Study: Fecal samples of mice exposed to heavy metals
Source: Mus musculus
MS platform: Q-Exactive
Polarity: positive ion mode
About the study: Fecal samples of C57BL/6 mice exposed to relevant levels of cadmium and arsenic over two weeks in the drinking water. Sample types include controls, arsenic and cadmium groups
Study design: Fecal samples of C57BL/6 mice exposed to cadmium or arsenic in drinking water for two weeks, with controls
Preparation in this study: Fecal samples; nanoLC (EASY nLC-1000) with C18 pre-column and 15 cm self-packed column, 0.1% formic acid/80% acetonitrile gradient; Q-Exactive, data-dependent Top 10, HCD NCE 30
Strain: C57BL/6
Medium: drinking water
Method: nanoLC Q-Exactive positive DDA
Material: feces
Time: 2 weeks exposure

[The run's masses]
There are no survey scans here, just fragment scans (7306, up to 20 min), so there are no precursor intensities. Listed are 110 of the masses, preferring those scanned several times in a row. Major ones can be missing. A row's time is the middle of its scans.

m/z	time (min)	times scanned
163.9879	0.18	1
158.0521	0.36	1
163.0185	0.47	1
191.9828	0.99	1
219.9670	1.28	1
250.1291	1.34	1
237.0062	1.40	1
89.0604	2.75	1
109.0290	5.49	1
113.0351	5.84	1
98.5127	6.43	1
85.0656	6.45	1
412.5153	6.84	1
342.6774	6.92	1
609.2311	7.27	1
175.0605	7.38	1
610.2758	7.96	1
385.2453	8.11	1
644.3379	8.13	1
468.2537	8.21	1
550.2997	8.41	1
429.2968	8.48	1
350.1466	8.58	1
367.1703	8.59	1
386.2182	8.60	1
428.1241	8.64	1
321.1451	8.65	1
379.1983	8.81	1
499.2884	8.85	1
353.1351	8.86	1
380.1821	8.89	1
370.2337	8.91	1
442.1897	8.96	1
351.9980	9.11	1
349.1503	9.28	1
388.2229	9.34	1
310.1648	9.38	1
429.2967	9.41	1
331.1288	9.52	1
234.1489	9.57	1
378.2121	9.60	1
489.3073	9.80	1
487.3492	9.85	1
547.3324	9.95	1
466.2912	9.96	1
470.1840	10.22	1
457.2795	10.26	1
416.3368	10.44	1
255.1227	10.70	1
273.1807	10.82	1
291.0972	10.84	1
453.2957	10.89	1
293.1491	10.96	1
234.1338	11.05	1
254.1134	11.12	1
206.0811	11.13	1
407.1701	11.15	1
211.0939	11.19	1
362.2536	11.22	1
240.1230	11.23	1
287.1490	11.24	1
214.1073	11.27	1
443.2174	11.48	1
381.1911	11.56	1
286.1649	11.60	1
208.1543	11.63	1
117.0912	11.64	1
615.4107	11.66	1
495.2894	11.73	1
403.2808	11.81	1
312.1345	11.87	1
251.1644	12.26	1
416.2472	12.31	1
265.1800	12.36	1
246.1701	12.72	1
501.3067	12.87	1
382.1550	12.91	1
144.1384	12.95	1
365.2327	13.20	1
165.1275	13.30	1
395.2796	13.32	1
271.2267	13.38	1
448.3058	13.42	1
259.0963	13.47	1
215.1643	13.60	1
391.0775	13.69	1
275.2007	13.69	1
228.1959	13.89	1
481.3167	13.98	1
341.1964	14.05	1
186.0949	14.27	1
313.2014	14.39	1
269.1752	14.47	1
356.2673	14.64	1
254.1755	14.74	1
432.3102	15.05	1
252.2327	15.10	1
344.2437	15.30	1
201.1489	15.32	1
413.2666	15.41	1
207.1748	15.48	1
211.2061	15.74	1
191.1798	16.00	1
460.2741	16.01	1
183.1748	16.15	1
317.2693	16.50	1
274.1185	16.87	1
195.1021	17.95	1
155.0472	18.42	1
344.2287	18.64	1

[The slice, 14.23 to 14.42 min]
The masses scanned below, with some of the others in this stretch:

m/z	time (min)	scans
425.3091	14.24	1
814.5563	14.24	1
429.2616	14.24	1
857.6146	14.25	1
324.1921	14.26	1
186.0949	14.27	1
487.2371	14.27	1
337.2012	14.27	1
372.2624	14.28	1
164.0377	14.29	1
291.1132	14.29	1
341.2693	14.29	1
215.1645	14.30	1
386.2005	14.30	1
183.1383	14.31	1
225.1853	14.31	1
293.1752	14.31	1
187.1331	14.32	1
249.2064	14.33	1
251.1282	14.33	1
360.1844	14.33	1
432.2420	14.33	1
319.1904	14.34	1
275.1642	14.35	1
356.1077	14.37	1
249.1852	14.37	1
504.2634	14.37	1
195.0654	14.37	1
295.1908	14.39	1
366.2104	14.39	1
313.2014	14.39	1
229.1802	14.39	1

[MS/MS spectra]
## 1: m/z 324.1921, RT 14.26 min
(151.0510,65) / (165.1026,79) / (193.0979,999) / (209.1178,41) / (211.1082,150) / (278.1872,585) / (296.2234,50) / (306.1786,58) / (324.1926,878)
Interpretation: C16H26N3O4+; most likely C16H25N3O4 as [M+H]+. No structure assigned. (p = 0.96).
Peak formulas, by exact mass: m/z 324.1926 C16H26N3O4+ (precursor) | m/z 278.1872 C15H24N3O2+ | m/z 211.1082 C10H15N2O3+ | m/z 209.1178 C12H17O3+ | m/z 193.0979 C10H13N2O2+ | m/z 165.1026 C9H13N2O+ | m/z 151.0510 C7H7N2O2+

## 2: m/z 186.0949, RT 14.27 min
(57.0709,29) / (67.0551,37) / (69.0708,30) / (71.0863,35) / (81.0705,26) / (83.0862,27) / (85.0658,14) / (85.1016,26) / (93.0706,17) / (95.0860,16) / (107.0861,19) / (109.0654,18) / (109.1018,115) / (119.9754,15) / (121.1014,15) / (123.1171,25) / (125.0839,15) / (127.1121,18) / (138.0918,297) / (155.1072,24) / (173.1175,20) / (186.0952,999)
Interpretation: Composition C9H16NOS+; not identified further. (p = 0.97).
Peak formulas, by exact mass: m/z 186.0952 C9H16NOS+ (precursor) | m/z 138.0918 C8H12NO+ | m/z 127.1121 C8H15O+ | m/z 123.1171 C9H15+ | m/z 121.1014 C9H13+ | m/z 109.1018 C8H13+ | m/z 109.0654 C7H9O+ | m/z 107.0861 C8H11+ | m/z 95.0860 C7H11+ | m/z 93.0706 C7H9+ | m/z 85.1016 C6H13+ | m/z 85.0658 C5H9O+ | m/z 83.0862 C6H11+ | m/z 81.0705 C6H9+ | m/z 71.0863 C5H11+ | m/z 69.0708 C5H9+ | m/z 67.0551 C5H7+ | m/z 57.0709 C4H9+

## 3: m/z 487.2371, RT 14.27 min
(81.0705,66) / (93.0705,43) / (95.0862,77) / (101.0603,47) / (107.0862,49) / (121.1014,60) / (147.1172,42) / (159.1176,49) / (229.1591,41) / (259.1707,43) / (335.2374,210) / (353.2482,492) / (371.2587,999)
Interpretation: Ion formula probably C24H39O8S+.

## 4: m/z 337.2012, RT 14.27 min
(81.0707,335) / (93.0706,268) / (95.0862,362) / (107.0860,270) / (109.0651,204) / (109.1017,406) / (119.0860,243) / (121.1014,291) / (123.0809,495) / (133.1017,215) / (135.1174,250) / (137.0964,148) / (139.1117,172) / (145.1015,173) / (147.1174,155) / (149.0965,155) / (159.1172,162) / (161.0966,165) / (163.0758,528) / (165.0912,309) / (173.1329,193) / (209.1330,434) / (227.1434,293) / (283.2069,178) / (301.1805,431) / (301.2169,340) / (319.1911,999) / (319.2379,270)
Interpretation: Composition C19H29O5+; not identified further. (p = 0.96).
Peak formulas, by exact mass: m/z 319.1911 C19H27O4+ | m/z 301.1805 C19H25O3+ | m/z 227.1434 C16H19O+ | m/z 209.1330 C16H17+ | m/z 173.1329 C13H17+ | m/z 165.0912 C10H13O2+ | m/z 163.0758 C10H11O2+ | m/z 161.0966 C11H13O+ | m/z 159.1172 C12H15+ | m/z 149.0965 C10H13O+ | m/z 147.1174 C11H15+ | m/z 145.1015 C11H13+ | m/z 139.1117 C9H15O+ | m/z 137.0964 C9H13O+ | m/z 135.1174 C10H15+ | m/z 133.1017 C10H13+ | m/z 123.0809 C8H11O+ | m/z 121.1014 C9H13+ | m/z 119.0860 C9H11+ | m/z 109.1017 C8H13+ | m/z 109.0651 C7H9O+ | m/z 107.0860 C8H11+ | m/z 95.0862 C7H11+ | m/z 93.0706 C7H9+ | m/z 81.0707 C6H9+

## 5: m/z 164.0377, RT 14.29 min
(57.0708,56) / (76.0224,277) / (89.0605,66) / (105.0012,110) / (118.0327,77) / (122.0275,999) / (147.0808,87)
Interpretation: Putatively N-acetyl-l-cysteine (C5H9NO3S, [M+H]+): CC(O)=NC(CS)C(=O)O.
Peak formulas, by exact mass: m/z 122.0275 C3H8NO2S+ | m/z 118.0327 C4H8NOS+ | m/z 105.0012 C3H5O2S+ | m/z 76.0224 C2H6NS+

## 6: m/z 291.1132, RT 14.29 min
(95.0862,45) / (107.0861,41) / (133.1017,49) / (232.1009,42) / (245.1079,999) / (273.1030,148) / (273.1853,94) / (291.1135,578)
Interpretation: C18H15N2O2+; most likely C18H14N2O2 as [M+H]+. No structure assigned. (p = 0.98).
Peak formulas, by exact mass: m/z 291.1135 C18H15N2O2+ (precursor) | m/z 273.1030 C18H13N2O+ | m/z 245.1079 C17H13N2+

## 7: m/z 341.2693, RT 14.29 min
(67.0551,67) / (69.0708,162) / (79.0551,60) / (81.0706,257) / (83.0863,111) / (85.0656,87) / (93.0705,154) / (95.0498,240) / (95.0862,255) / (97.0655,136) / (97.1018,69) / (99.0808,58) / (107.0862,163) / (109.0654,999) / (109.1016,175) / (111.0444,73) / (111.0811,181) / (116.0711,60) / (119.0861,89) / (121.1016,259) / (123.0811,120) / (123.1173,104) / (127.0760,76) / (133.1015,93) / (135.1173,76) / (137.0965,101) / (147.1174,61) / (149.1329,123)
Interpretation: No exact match. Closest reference: methyl (2E,4E,8E)-7,13-dihydroxy-4,8,12-trimethyltetradeca-2,4,8-trienoate, COC(=O)C=CC(C)=CCC(O)C(C)=CCCC(C)C(C)O ([M+H]+ 311.2217), shifted by +30.0470 (+C2H6). That gives C20H36O4 ([M+H]+). Treat the relationship as a lead only.
Peak formulas, by exact mass: m/z 149.1329 C11H17+ | m/z 147.1174 C11H15+ | m/z 135.1173 C10H15+ | m/z 133.1015 C10H13+ | m/z 127.0760 C7H11O2+ | m/z 123.1173 C9H15+ | m/z 123.0811 C8H11O+ | m/z 121.1016 C9H13+ | m/z 119.0861 C9H11+ | m/z 111.0811 C7H11O+ | m/z 109.1016 C8H13+ | m/z 109.0654 C7H9O+ | m/z 107.0862 C8H11+ | m/z 99.0808 C6H11O+ | m/z 97.1018 C7H13+ | m/z 97.0655 C6H9O+ | m/z 95.0862 C7H11+ | m/z 95.0498 C6H7O+ | m/z 93.0705 C7H9+ | m/z 85.0656 C5H9O+ | m/z 83.0863 C6H11+ | m/z 81.0706 C6H9+ | m/z 79.0551 C6H7+ | m/z 69.0708 C5H9+ | m/z 67.0551 C5H7+

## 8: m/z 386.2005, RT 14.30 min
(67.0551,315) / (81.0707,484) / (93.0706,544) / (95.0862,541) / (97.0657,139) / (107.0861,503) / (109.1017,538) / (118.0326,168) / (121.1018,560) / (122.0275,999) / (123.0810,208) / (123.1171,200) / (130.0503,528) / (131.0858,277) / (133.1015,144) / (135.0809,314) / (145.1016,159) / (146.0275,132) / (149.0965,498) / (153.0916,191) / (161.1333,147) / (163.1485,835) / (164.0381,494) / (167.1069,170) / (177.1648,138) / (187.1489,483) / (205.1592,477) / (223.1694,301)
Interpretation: Ion formula probably C19H32NO5S+. (p = 0.57).
Peak formulas, by exact mass: m/z 223.1694 C14H23O2+ | m/z 205.1592 C14H21O+ | m/z 187.1489 C14H19+ | m/z 177.1648 C13H21+ | m/z 167.1069 C10H15O2+ | m/z 164.0381 C5H10NO3S+ | m/z 163.1485 C12H19+ | m/z 161.1333 C12H17+ | m/z 153.0916 C9H13O2+ | m/z 149.0965 C10H13O+ | m/z 146.0275 C5H8NO2S+ | m/z 145.1016 C11H13+ | m/z 135.0809 C9H11O+ | m/z 133.1015 C10H13+ | m/z 131.0858 C10H11+ | m/z 130.0503 C5H8NO3+ | m/z 123.1171 C9H15+ | m/z 123.0810 C8H11O+ | m/z 122.0275 C3H8NO2S+ | m/z 121.1018 C9H13+ | m/z 118.0326 C4H8NOS+ | m/z 109.1017 C8H13+ | m/z 107.0861 C8H11+ | m/z 97.0657 C6H9O+ | m/z 95.0862 C7H11+ | m/z 93.0706 C7H9+ | m/z 81.0707 C6H9+ | m/z 67.0551 C5H7+

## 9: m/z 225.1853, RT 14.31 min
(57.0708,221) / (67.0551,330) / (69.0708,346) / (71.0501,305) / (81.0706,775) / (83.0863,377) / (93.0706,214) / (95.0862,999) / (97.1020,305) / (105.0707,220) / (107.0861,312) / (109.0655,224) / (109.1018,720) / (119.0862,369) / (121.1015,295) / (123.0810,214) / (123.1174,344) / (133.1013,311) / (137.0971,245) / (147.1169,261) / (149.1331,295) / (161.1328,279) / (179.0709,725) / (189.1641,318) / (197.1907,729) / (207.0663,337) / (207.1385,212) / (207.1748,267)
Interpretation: Composition C14H25O2+; not identified further. (p = 1.00).
Peak formulas, by exact mass: m/z 207.1748 C14H23O+ | m/z 197.1907 C13H25O+ | m/z 189.1641 C14H21+ | m/z 161.1328 C12H17+ | m/z 149.1331 C11H17+ | m/z 147.1169 C11H15+ | m/z 137.0971 C9H13O+ | m/z 123.1174 C9H15+ | m/z 123.0810 C8H11O+ | m/z 121.1015 C9H13+ | m/z 119.0862 C9H11+ | m/z 109.1018 C8H13+ | m/z 109.0655 C7H9O+ | m/z 107.0861 C8H11+ | m/z 105.0707 C8H9+ | m/z 97.1020 C7H13+ | m/z 95.0862 C7H11+ | m/z 93.0706 C7H9+ | m/z 83.0863 C6H11+ | m/z 81.0706 C6H9+ | m/z 71.0501 C4H7O+ | m/z 69.0708 C5H9+ | m/z 67.0551 C5H7+ | m/z 57.0708 C4H9+

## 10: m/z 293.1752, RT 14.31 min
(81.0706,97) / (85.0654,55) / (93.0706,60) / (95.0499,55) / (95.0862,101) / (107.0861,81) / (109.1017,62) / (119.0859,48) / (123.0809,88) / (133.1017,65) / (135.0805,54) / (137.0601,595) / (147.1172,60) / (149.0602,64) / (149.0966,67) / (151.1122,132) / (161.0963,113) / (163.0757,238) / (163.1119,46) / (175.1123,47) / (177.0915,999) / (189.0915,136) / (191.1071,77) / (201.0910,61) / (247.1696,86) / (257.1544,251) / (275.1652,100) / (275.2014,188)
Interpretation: C17H25O4+; most likely C17H24O4 as [M+H]+. No structure assigned. (p = 0.94).
Chance of each structure for C17H24O4 [M+H]+: 22% Cc1cc(O)cc2c1OC(C)(CCCC(C)C(=O)O)CC2 | 9% Cc1cc(O)cc2c1OC(C)(CCC=C(CO)CO)CC2 | 69% none of these
Peak formulas, by exact mass: m/z 275.1652 C17H23O3+ | m/z 257.1544 C17H21O2+ | m/z 247.1696 C16H23O2+ | m/z 191.1071 C12H15O2+ | m/z 189.0915 C12H13O2+ | m/z 177.0915 C11H13O2+ | m/z 175.1123 C12H15O+ | m/z 163.1119 C11H15O+ | m/z 163.0757 C10H11O2+ | m/z 161.0963 C11H13O+ | m/z 151.1122 C10H15O+ | m/z 149.0966 C10H13O+ | m/z 149.0602 C9H9O2+ | m/z 147.1172 C11H15+ | m/z 137.0601 C8H9O2+ | m/z 135.0805 C9H11O+ | m/z 133.1017 C10H13+ | m/z 123.0809 C8H11O+ | m/z 119.0859 C9H11+ | m/z 109.1017 C8H13+ | m/z 107.0861 C8H11+ | m/z 95.0862 C7H11+ | m/z 95.0499 C6H7O+ | m/z 93.0706 C7H9+ | m/z 85.0654 C5H9O+ | m/z 81.0706 C6H9+

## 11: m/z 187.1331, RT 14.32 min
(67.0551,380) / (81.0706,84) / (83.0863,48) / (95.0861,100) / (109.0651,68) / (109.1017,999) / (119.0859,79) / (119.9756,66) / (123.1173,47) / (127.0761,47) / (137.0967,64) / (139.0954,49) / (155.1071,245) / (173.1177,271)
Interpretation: Composition C10H19O3+; not identified further. (p = 1.00).
Peak formulas, by exact mass: m/z 173.1177 C9H17O3+ | m/z 155.1071 C9H15O2+ | m/z 137.0967 C9H13O+ | m/z 127.0761 C7H11O2+ | m/z 123.1173 C9H15+ | m/z 119.0859 C9H11+ | m/z 109.1017 C8H13+ | m/z 109.0651 C7H9O+ | m/z 95.0861 C7H11+ | m/z 83.0863 C6H11+ | m/z 81.0706 C6H9+ | m/z 67.0551 C5H7+

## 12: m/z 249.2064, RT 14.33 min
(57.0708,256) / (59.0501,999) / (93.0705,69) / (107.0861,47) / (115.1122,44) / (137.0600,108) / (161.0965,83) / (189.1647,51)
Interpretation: C13H29O4+; most likely C13H28O4 as [M+H]+. No structure assigned. (p = 0.96). Likely class: Organooxygen compounds.
Chance of each structure for C13H28O4 [M+H]+: 6% 2-[2-(2-butoxypropoxy)propoxy]propan-1-ol, CCCCOC(C)COC(C)COC(C)CO | 6% 3-[3-(3-butoxypropoxy)propoxy]propan-1-ol, CCCCOCCCOCCCOCCCO | 88% none of these
Peak formulas, by exact mass: m/z 115.1122 C7H15O+ | m/z 107.0861 C8H11+ | m/z 93.0705 C7H9+ | m/z 59.0501 C3H7O+ | m/z 57.0708 C4H9+

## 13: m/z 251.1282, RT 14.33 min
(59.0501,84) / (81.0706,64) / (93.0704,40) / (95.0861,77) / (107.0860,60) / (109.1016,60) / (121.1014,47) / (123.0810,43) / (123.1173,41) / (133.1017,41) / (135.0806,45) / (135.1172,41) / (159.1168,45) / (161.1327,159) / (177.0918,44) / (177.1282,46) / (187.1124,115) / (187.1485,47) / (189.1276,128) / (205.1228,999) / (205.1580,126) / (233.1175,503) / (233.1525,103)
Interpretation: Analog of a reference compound (CC(C(=O)O)=C1CCC2(C)CCC(O)C(C)C2C1=O); mass difference -16.0313, -CH4. Likely C14H18O4, observed as [M+H]+. The formula is firmer than the structure.
Peak formulas, by exact mass: m/z 233.1175 C14H17O3+ | m/z 205.1228 C13H17O2+ | m/z 189.1276 C13H17O+ | m/z 187.1124 C13H15O+ | m/z 177.1282 C12H17O+ | m/z 161.1327 C12H17+ | m/z 159.1168 C12H15+ | m/z 135.1172 C10H15+ | m/z 133.1017 C10H13+ | m/z 123.0810 C8H11O+ | m/z 121.1014 C9H13+ | m/z 109.1016 C8H13+ | m/z 107.0860 C8H11+ | m/z 95.0861 C7H11+ | m/z 93.0704 C7H9+ | m/z 81.0706 C6H9+

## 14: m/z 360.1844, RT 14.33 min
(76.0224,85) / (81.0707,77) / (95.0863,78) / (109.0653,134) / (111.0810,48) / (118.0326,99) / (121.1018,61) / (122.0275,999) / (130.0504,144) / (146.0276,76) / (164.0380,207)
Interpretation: C17H30NO5S+; most likely C17H29NO5S as [M+H]+. No structure assigned. (p = 0.93).
Chance of each structure for C17H29NO5S [M+H]+: 17% CCCCCCCC=CC(CC(=O)O)SCC(NC(C)=O)C(=O)O (in silico) | 83% none of these
Peak formulas, by exact mass: m/z 164.0380 C5H10NO3S+ | m/z 146.0276 C5H8NO2S+ | m/z 130.0504 C5H8NO3+ | m/z 122.0275 C3H8NO2S+ | m/z 121.1018 C9H13+ | m/z 118.0326 C4H8NOS+ | m/z 111.0810 C7H11O+ | m/z 109.0653 C7H9O+ | m/z 95.0863 C7H11+ | m/z 81.0707 C6H9+ | m/z 76.0224 C2H6NS+

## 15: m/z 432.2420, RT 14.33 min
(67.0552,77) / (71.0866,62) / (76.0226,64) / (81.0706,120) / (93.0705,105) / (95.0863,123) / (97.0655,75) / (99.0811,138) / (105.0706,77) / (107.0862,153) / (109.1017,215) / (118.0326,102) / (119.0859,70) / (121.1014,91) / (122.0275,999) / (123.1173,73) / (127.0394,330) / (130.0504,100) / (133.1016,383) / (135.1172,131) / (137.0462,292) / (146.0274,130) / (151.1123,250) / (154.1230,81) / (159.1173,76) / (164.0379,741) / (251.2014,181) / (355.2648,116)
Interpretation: Ion formula probably C21H38NO6S+. (p = 0.59).
Peak formulas, by exact mass: m/z 251.2014 C16H27O2+ | m/z 164.0379 C5H10NO3S+ | m/z 159.1173 C12H15+ | m/z 154.1230 C9H16NO+ | m/z 151.1123 C10H15O+ | m/z 146.0274 C5H8NO2S+ | m/z 135.1172 C10H15+ | m/z 133.1016 C10H13+ | m/z 130.0504 C5H8NO3+ | m/z 127.0394 C6H7O3+ | m/z 123.1173 C9H15+ | m/z 122.0275 C3H8NO2S+ | m/z 121.1014 C9H13+ | m/z 119.0859 C9H11+ | m/z 118.0326 C4H8NOS+ | m/z 109.1017 C8H13+ | m/z 107.0862 C8H11+ | m/z 105.0706 C8H9+ | m/z 99.0811 C6H11O+ | m/z 97.0655 C6H9O+ | m/z 95.0863 C7H11+ | m/z 93.0705 C7H9+ | m/z 81.0706 C6H9+ | m/z 76.0226 C2H6NS+ | m/z 71.0866 C5H11+ | m/z 67.0552 C5H7+

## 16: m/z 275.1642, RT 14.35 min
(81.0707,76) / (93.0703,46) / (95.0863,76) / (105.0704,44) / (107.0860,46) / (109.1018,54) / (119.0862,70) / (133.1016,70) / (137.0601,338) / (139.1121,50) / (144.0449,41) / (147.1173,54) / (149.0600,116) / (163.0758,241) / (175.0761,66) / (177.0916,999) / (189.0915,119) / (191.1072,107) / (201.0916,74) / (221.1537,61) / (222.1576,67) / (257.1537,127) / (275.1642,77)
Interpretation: Appears at about the same time as scan 10, and together they fit one molecule, C17H24O4, as [M+H]+ there and [M+H-H2O]+ here. So this ion is probably C17H23O3+.
Peak formulas, by exact mass: m/z 275.1642 C17H23O3+ (precursor) | m/z 257.1537 C17H21O2+ | m/z 221.1537 C14H21O2+ | m/z 201.0916 C13H13O2+ | m/z 191.1072 C12H15O2+ | m/z 189.0915 C12H13O2+ | m/z 177.0916 C11H13O2+ | m/z 175.0761 C11H11O2+ | m/z 163.0758 C10H11O2+ | m/z 149.0600 C9H9O2+ | m/z 147.1173 C11H15+ | m/z 139.1121 C9H15O+ | m/z 137.0601 C8H9O2+ | m/z 133.1016 C10H13+ | m/z 119.0862 C9H11+ | m/z 109.1018 C8H13+ | m/z 107.0860 C8H11+ | m/z 105.0704 C8H9+ | m/z 95.0863 C7H11+ | m/z 93.0703 C7H9+ | m/z 81.0707 C6H9+

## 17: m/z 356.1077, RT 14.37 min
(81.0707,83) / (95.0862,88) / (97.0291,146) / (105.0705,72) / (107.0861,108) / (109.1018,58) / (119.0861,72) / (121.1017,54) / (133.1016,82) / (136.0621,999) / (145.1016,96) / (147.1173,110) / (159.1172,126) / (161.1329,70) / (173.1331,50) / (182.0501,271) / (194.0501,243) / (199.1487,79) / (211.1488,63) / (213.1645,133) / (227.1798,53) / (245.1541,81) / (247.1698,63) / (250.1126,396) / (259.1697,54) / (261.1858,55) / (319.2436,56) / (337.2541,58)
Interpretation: Low-mass fragments fit 159.1172 C12H15+, 147.1173 C11H15+, 145.1016 C11H13+, 133.1016 C10H13+, 121.1017 C9H13+, 119.0861 C9H11+, 109.1018 C8H13+, 107.0861 C8H11+, 105.0705 C8H9+, 97.0291 C5H5O2+, 95.0862 C7H11+, 81.0707 C6H9+.

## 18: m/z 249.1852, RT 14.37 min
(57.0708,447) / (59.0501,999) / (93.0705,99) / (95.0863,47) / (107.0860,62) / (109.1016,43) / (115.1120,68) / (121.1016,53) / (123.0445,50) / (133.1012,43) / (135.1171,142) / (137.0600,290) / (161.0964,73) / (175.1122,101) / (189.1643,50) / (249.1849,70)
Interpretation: Composition C16H25O2+; not identified further. (p = 0.99).
Peak formulas, by exact mass: m/z 249.1849 C16H25O2+ (precursor) | m/z 189.1643 C14H21+ | m/z 175.1122 C12H15O+ | m/z 161.0964 C11H13O+ | m/z 137.0600 C8H9O2+ | m/z 135.1171 C10H15+ | m/z 133.1012 C10H13+ | m/z 123.0445 C7H7O2+ | m/z 121.1016 C9H13+ | m/z 115.1120 C7H15O+ | m/z 109.1016 C8H13+ | m/z 107.0860 C8H11+ | m/z 95.0863 C7H11+ | m/z 93.0705 C7H9+ | m/z 59.0501 C3H7O+ | m/z 57.0708 C4H9+

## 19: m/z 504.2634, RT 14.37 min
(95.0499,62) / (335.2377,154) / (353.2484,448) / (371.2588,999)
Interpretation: Ion formula probably C24H42NO8S+.

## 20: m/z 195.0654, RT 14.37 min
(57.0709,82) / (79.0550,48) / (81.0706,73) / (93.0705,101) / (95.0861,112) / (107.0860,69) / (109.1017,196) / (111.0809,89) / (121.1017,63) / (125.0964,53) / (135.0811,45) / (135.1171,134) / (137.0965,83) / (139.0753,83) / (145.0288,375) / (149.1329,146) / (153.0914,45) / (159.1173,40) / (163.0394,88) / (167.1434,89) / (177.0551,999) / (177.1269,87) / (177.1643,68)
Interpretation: C10H11O4+; most likely C10H10O4 as [M+H]+. No structure assigned. (p = 0.90).
Peak formulas, by exact mass: m/z 177.0551 C10H9O3+ | m/z 163.0394 C9H7O3+ | m/z 145.0288 C9H5O2+ | m/z 139.0753 C8H11O2+ | m/z 111.0809 C7H11O+ | m/z 107.0860 C8H11+ | m/z 95.0861 C7H11+ | m/z 93.0705 C7H9+ | m/z 81.0706 C6H9+ | m/z 79.0550 C6H7+

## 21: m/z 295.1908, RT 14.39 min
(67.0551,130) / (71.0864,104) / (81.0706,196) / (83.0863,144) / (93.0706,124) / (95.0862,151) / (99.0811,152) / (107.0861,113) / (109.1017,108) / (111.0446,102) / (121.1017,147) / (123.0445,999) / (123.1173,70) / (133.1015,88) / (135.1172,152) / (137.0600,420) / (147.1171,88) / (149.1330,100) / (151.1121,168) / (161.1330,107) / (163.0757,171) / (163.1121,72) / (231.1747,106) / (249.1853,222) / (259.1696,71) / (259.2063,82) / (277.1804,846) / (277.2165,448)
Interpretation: C17H27O4+; most likely C17H26O4 as [M+H]+. No structure assigned. (p = 0.89).
Chance of each structure for C17H26O4 [M+H]+: 17% O=C(O)CCCCCCCCCCc1cc(O)cc(O)c1 (in silico) | 8% 11-(3,4-dihydroxyphenyl)undecanoic acid, O=C(O)CCCCCCCCCCc1ccc(O)c(O)c1 | 75% none of these
Peak formulas, by exact mass: m/z 277.1804 C17H25O3+ | m/z 259.1696 C17H23O2+ | m/z 249.1853 C16H25O2+ | m/z 231.1747 C16H23O+ | m/z 163.1121 C11H15O+ | m/z 163.0757 C10H11O2+ | m/z 161.1330 C12H17+ | m/z 151.1121 C10H15O+ | m/z 149.1330 C11H17+ | m/z 147.1171 C11H15+ | m/z 137.0600 C8H9O2+ | m/z 135.1172 C10H15+ | m/z 133.1015 C10H13+ | m/z 123.1173 C9H15+ | m/z 123.0445 C7H7O2+ | m/z 121.1017 C9H13+ | m/z 111.0446 C6H7O2+ | m/z 109.1017 C8H13+ | m/z 107.0861 C8H11+ | m/z 99.0811 C6H11O+ | m/z 95.0862 C7H11+ | m/z 93.0706 C7H9+ | m/z 83.0863 C6H11+ | m/z 81.0706 C6H9+ | m/z 71.0864 C5H11+ | m/z 67.0551 C5H7+

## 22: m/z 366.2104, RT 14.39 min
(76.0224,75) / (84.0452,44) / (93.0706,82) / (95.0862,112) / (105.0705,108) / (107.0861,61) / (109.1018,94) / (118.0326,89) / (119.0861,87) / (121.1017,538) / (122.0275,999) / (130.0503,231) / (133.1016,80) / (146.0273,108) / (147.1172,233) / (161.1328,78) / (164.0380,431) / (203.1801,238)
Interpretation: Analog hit: a known compound | CC(=O)NC(CSCC=C(C)CCC=C(C)CCC=C(C)C)C(=O)O | [M+H]+ | delta -2.0157 | -H2. Likely C20H31NO3S, observed as [M+H]+. Suggests two fewer hydrogens (one more ring or double bond). The scaffold is a hypothesis.
Peak formulas, by exact mass: m/z 203.1801 C15H23+ | m/z 164.0380 C5H10NO3S+ | m/z 161.1328 C12H17+ | m/z 147.1172 C11H15+ | m/z 146.0273 C5H8NO2S+ | m/z 133.1016 C10H13+ | m/z 130.0503 C5H8NO3+ | m/z 122.0275 C3H8NO2S+ | m/z 121.1017 C9H13+ | m/z 119.0861 C9H11+ | m/z 118.0326 C4H8NOS+ | m/z 109.1018 C8H13+ | m/z 107.0861 C8H11+ | m/z 105.0705 C8H9+ | m/z 95.0862 C7H11+ | m/z 93.0706 C7H9+ | m/z 84.0452 C4H6NO+ | m/z 76.0224 C2H6NS+

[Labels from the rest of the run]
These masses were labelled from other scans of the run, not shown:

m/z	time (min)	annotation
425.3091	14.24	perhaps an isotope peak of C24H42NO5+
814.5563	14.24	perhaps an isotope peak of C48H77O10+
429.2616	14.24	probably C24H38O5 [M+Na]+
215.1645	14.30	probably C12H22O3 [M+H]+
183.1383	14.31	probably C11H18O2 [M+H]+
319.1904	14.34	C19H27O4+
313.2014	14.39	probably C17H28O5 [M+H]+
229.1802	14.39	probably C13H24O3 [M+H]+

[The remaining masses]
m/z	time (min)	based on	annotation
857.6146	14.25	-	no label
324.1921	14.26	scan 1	probably C16H25N3O4 [M+H]+
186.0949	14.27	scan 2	C9H16NOS+
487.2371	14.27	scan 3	tentatively C24H39O8S+
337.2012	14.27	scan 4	C19H29O5+
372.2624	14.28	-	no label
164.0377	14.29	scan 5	putatively N-acetyl-l-cysteine, C5H9NO3S [M+H]+
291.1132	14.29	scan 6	probably C18H14N2O2 [M+H]+
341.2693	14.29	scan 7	probably C20H36O4 [M+H]+
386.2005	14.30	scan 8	tentatively C19H32NO5S+
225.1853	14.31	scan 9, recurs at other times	C14H25O2+ (perhaps background, or a peak's tail)
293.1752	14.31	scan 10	probably C17H24O4 [M+H]+
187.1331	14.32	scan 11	C10H19O3+
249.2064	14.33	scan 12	probably C13H28O4 [M+H]+
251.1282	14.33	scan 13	probably C14H18O4 [M+H]+
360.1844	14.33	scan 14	probably C17H29NO5S [M+H]+
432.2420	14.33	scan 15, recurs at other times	tentatively C21H38NO6S+ (perhaps background, or a peak's tail)
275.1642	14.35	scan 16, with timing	probably [M+H-H2O]+ of the molecule that gives 293.1752 (C17H24O4)
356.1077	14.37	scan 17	no label
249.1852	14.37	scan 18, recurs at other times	C16H25O2+ (perhaps background, or a peak's tail)
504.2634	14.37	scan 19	tentatively C24H42NO8S+
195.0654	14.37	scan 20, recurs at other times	probably C10H10O4 [M+H]+ (perhaps background, or a peak's tail)
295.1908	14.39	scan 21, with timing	probably [M+H-H2O]+ of the molecule that gives 313.2014 (C17H28O5)
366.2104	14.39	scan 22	probably C20H31NO3S [M+H]+

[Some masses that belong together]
- At 14.31 min, 2 masses probably come from one molecule, C17H24O4: 293.1752 [M+H]+ and 275.1642 [M+H-H2O]+.
- At 14.39 min, 2 masses probably come from one molecule, C17H28O5: 313.2014 [M+H]+ and 295.1908 [M+H-H2O]+.